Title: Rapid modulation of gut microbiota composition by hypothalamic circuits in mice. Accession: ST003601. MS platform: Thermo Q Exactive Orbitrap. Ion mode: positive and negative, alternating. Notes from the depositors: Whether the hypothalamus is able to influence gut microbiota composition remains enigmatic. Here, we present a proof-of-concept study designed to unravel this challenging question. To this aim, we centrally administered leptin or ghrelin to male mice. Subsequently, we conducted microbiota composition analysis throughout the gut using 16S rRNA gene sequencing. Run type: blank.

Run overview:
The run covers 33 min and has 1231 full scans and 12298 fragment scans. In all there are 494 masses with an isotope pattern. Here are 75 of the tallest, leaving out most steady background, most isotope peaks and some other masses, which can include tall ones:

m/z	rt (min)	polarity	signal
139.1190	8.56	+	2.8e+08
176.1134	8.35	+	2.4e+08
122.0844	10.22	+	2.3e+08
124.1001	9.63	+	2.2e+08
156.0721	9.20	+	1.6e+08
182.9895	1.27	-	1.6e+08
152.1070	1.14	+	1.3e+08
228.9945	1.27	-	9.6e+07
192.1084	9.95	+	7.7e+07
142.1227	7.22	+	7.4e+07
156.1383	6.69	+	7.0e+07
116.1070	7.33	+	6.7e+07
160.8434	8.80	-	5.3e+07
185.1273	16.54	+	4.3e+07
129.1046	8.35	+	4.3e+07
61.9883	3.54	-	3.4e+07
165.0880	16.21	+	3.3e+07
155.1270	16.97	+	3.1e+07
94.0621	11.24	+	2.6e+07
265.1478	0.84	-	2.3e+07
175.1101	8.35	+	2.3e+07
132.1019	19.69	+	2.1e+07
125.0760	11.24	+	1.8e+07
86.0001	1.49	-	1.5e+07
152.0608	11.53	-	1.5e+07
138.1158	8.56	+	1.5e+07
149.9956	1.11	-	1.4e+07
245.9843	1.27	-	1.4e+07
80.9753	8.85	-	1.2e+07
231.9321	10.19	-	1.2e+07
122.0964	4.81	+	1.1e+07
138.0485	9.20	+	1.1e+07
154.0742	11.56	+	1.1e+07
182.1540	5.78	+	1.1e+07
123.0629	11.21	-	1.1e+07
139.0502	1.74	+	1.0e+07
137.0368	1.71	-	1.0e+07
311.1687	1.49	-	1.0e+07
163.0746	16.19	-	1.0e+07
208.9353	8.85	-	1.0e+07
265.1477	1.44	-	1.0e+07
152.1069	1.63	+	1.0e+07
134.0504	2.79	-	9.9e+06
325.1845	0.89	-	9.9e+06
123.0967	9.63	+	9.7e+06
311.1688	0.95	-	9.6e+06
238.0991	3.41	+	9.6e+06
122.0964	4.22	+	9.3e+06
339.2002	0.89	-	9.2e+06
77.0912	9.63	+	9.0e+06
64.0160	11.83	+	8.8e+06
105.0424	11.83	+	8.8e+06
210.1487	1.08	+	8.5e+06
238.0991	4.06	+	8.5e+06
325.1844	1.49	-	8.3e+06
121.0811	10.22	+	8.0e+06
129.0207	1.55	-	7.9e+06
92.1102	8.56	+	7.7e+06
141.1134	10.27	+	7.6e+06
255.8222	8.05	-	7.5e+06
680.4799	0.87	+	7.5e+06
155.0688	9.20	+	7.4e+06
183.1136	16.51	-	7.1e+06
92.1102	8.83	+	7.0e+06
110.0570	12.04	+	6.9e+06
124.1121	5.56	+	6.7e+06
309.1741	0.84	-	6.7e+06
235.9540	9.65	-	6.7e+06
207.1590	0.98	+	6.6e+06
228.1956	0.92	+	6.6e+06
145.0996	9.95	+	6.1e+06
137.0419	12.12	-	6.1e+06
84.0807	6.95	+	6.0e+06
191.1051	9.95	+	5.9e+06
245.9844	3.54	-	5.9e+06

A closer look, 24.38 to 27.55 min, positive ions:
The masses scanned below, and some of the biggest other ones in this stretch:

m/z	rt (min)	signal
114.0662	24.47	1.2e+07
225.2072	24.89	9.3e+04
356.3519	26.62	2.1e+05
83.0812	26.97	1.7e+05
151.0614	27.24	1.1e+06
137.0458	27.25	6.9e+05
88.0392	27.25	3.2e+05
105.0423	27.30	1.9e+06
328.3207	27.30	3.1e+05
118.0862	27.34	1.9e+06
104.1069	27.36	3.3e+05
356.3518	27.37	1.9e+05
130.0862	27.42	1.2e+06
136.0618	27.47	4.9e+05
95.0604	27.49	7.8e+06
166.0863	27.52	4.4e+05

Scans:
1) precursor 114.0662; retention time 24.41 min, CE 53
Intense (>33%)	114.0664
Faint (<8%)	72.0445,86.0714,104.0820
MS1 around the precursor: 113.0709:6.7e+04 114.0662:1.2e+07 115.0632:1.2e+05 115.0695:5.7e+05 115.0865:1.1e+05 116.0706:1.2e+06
Likely Creatinine, CN1CC(=O)NC1=N (C4H7N3O, [M+H]+). Estimated probability 0.71.
Structure candidates, most likely first: Creatinine, CN1CC(=O)NC1=N as [M+H]+ 71%; Creatine, CN(CC(=O)O)C(=N)N as [M+H-H2O]+ 5%; something else 24%
Assigned peaks: m/z 72.0445 C3H6NO+ loss of CH2N2; m/z 86.0714 C3H8N3+ loss of CO; m/z 114.0664 C4H8N3O+ precursor

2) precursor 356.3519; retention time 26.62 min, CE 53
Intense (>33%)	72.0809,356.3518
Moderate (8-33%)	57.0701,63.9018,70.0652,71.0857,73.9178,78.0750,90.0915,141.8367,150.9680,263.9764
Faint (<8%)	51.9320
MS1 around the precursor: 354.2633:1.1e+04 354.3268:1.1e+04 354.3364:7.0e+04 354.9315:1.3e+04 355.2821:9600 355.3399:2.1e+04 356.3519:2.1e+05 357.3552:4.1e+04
Likely formula C22H45NO2 ([M+H]+, ion C22H46NO2+). Estimated probability 0.86. Likely class: Fatty Acyls.
Assigned peaks: m/z 57.0701 C4H9+; m/z 70.0652 C4H8N+; m/z 71.0857 C5H11+; m/z 72.0809 C4H10N+; m/z 90.0915 C4H12NO+; m/z 356.3518 C22H46NO2+ precursor

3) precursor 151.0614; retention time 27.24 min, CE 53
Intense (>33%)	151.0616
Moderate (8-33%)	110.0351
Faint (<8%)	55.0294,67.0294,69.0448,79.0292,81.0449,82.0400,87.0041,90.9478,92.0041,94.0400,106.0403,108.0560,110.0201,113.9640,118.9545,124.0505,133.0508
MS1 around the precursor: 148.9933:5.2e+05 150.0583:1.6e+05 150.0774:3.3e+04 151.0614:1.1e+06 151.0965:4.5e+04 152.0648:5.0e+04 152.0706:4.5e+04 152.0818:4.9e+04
The ion is C6H7N4O+. Estimated probability 1.00. Likely class: Imidazopyrimidines.
Assigned peaks: m/z 55.0294 C2H3N2+ loss of C4H4N2O; m/z 67.0294 C3H3N2+ loss of C3H4N2O; m/z 69.0448 C3H5N2+ loss of C3H2N2O; m/z 79.0292 C4H3N2+ loss of C2H4N2O; m/z 81.0449 C4H5N2+ loss of C2H2N2O; m/z 82.0400 C3H4N3+ loss of C3H3NO; m/z 94.0400 C4H4N3+ loss of C2H3NO; m/z 106.0403 C5H4N3+ loss of CH3NO; m/z 108.0560 C5H6N3+ loss of HNCO; m/z 110.0351 C4H4N3O+ loss of C2H3N; m/z 124.0505 C5H6N3O+ loss of HCN; m/z 133.0508 C6H5N4+ loss of H2O; m/z 151.0616 C6H7N4O+ precursor

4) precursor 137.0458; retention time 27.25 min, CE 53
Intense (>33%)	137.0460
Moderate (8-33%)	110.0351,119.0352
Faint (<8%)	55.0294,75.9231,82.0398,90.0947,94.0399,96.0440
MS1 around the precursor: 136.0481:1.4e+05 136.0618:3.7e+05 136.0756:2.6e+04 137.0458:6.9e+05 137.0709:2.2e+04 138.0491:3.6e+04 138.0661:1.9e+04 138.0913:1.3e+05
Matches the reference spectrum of Hypoxanthine. Formula C5H4N4O, ion [M+H]+, structure c12nc[nH]c1nc[nH]c2=O. (Imidazopyrimidines).
Assigned peaks: m/z 55.0294 C2H3N2+ loss of C3H2N2O; m/z 82.0398 C3H4N3+ loss of C2HNO; m/z 94.0399 C4H4N3+ loss of HNCO; m/z 110.0351 C4H4N3O+ loss of HCN; m/z 119.0352 C5H3N4+ loss of H2O; m/z 137.0460 C5H5N4O+ precursor

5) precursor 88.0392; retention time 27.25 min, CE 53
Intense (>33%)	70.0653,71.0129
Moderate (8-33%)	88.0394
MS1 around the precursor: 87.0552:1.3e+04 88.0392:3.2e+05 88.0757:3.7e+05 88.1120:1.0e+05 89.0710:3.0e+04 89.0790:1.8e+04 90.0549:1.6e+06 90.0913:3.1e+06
The ion is C3H6NO2+. Estimated probability 1.00.
Assigned peaks: m/z 71.0129 C3H3O2+ loss of NH3; m/z 88.0394 C3H6NO2+ precursor

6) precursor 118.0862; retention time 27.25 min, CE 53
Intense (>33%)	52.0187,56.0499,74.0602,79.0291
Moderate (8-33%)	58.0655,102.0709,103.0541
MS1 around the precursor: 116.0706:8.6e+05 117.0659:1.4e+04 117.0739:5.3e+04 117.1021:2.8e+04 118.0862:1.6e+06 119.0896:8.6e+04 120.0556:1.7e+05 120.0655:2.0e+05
The ion is C5H12NO2+. Estimated probability 0.99.
Assigned peaks: m/z 52.0187 C3H2N+; m/z 56.0499 C3H6N+ loss of C2H6O2; m/z 58.0655 C3H8N+ loss of C2H4O2; m/z 74.0602 C3H8NO+ loss of C2H4O

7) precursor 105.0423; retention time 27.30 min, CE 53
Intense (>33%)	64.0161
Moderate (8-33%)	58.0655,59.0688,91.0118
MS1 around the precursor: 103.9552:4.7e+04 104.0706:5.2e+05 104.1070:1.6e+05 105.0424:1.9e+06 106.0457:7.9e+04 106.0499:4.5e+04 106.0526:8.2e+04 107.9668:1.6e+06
The ion is C4H6N2Na+. Another ion of the same compound would help confirm this. Estimated probability 0.97.
Assigned peaks: m/z 64.0161 C2H3NNa+ loss of C2H3N

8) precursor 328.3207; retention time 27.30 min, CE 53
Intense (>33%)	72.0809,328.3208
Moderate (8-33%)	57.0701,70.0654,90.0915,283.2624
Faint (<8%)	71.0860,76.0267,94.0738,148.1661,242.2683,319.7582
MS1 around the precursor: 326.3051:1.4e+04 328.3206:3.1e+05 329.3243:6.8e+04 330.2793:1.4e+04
Likely formula C20H41NO2 ([M+H]+, ion C20H42NO2+). Estimated probability 0.96.
Structure candidates for C20H41NO2 [M+H]+, most likely first: 2-(dimethylamino)ethyl hexadecanoate, CCCCCCCCCCCCCCCC(=O)OCCN(C)C 16%; 1-(dimethylamino)ethyl hexadecanoate, CCCCCCCCCCCCCCCC(=O)OC(C)N(C)C 9%; something else 75%
Assigned peaks: m/z 57.0701 C4H9+; m/z 70.0654 C4H8N+; m/z 71.0860 C5H11+; m/z 72.0809 C4H10N+; m/z 90.0915 C4H12NO+; m/z 328.3208 C20H42NO2+ precursor

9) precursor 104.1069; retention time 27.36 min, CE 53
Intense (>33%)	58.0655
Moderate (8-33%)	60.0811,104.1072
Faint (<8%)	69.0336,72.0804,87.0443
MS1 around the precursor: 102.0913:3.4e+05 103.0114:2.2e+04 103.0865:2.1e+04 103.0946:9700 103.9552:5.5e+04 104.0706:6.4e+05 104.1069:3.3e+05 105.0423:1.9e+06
The ion is C5H14NO+. Estimated probability 1.00. Likely class: Organonitrogen compounds.
Assigned peaks: m/z 58.0655 C3H8N+ loss of C2H6O; m/z 60.0811 C3H10N+ loss of C2H4O; m/z 104.1072 C5H14NO+ precursor

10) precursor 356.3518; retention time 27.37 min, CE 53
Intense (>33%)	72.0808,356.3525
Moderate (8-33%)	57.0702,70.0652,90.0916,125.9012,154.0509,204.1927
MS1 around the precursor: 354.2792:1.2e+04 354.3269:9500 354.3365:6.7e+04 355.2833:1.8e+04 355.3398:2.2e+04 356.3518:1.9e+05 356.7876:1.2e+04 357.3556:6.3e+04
Likely formula C22H45NO2 ([M+H]+, ion C22H46NO2+). Estimated probability 0.97. Likely class: Fatty Acyls.
Structure candidates for C22H45NO2 [M+H]+, most likely first: 2-(dimethylamino)ethyl octadecanoate, CCCCCCCCCCCCCCCCCC(=O)OCCN(C)C 28%; 1-(dimethylamino)ethyl octadecanoate, CCCCCCCCCCCCCCCCCC(=O)OC(C)N(C)C 4%; something else 68%
Assigned peaks: m/z 57.0702 C4H9+; m/z 70.0652 C4H8N+; m/z 72.0808 C4H10N+; m/z 90.0916 C4H12NO+; m/z 356.3525 C22H46NO2+ precursor

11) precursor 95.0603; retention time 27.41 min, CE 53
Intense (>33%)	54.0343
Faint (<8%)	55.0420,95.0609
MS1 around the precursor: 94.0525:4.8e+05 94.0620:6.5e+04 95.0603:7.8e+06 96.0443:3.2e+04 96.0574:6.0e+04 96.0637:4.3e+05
The ion is C5H7N2+. Estimated probability 1.00.
Assigned peaks: m/z 54.0343 C3H4N+ loss of C2H3N; m/z 95.0609 C5H7N2+ precursor

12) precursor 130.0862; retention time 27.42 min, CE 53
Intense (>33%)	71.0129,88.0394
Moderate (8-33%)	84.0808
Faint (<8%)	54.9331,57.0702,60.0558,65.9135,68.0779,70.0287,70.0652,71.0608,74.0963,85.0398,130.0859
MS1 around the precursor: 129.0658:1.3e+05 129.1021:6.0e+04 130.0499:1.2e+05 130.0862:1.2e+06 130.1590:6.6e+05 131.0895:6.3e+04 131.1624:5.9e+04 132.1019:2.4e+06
Likely formula C6H11NO2 ([M+H]+, ion C6H12NO2+). Estimated probability 0.95.
Structure candidates for C6H11NO2 [M+H]+, most likely first: CC(C)NC(=O)C=CO (in silico) 9%; 3-propoxyprop-2-enamide, CCCOC=CC(N)=O 3%; 3-hydroxy-N-propylprop-2-enamide, CCCNC(=O)C=CO 3%; something else 85%
Assigned peaks: m/z 57.0702 C4H9+ loss of C2H3NO2; m/z 71.0129 C3H3O2+ loss of C3H9N; m/z 74.0963 C4H12N+ loss of C2O2; m/z 84.0808 C5H10N+ loss of CH2O2; m/z 88.0394 C3H6NO2+ loss of C3H6; m/z 130.0859 C6H12NO2+ precursor

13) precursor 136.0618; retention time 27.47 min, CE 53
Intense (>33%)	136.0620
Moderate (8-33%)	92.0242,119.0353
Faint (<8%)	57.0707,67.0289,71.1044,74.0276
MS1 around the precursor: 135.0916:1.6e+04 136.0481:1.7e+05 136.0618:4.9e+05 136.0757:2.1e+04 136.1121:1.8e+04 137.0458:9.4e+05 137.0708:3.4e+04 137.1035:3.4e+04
The ion is C5H6N5+. Estimated probability 1.00.
Assigned peaks: m/z 67.0289 C3H3N2+ loss of C2H3N3; m/z 92.0242 C4H2N3+ loss of CH4N2; m/z 119.0353 C5H3N4+ loss of NH3; m/z 136.0620 C5H6N5+ precursor

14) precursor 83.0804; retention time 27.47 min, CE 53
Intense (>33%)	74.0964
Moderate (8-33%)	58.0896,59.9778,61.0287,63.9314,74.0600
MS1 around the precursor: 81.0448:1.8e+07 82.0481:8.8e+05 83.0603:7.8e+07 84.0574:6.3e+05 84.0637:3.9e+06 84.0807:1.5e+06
No formula scored well. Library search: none. The spectrum may be mixed.

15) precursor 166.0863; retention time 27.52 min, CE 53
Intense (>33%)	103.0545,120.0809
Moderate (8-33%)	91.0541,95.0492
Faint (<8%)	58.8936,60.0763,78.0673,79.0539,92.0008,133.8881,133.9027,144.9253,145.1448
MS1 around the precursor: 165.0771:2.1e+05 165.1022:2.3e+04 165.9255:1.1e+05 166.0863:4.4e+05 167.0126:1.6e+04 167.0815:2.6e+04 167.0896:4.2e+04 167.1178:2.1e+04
[M+H]+ of C9H11NO2. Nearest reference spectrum Phenylalanine, c1cccc(CC(N)C(=O)O)c1; the fit is partial, so an isomer is as likely. Belongs to Organic acids and derivatives > Carboxylic acids and derivatives.
Assigned peaks: m/z 79.0539 C6H7+ loss of C3H5NO2; m/z 91.0541 C7H7+ loss of C2H5NO2; m/z 95.0492 C6H7O+ loss of C3H5NO; m/z 103.0545 C8H7+ loss of CH5NO2; m/z 120.0809 C8H10N+ loss of CH2O2

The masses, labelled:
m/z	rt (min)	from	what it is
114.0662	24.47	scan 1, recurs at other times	likely Creatinine, C4H7N3O [M+H]+ (perhaps background, or a peak's tail)
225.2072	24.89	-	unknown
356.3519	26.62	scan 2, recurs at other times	probably C22H45NO2 [M+H]+ (perhaps background, or a peak's tail)
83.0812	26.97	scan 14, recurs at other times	unknown (perhaps background, or a peak's tail)
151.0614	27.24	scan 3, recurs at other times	C6H7N4O+ (perhaps background, or a peak's tail)
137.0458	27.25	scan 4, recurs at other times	putatively Hypoxanthine, C5H4N4O [M+H]+ (perhaps background, or a peak's tail)
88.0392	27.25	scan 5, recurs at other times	C3H6NO2+ (perhaps background, or a peak's tail)
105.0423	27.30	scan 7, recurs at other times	probably C4H6N2Na+ (perhaps background, or a peak's tail)
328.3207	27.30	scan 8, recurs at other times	probably C20H41NO2 [M+H]+ (perhaps background, or a peak's tail)
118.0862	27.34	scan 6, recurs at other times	C5H12NO2+ (perhaps background, or a peak's tail)
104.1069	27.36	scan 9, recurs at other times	C5H14NO+ (perhaps background, or a peak's tail)
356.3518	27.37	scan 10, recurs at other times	probably C22H45NO2 [M+H]+ (perhaps background, or a peak's tail)
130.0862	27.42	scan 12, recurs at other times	probably C6H11NO2 [M+H]+ (perhaps background, or a peak's tail)
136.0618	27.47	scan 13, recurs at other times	C5H6N5+ (perhaps background, or a peak's tail)
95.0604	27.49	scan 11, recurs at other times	C5H7N2+ (perhaps background, or a peak's tail)
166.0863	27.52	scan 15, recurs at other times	tentatively Phenylalanine or an isomer, C9H11NO2 [M+H]+ (perhaps background, or a peak's tail)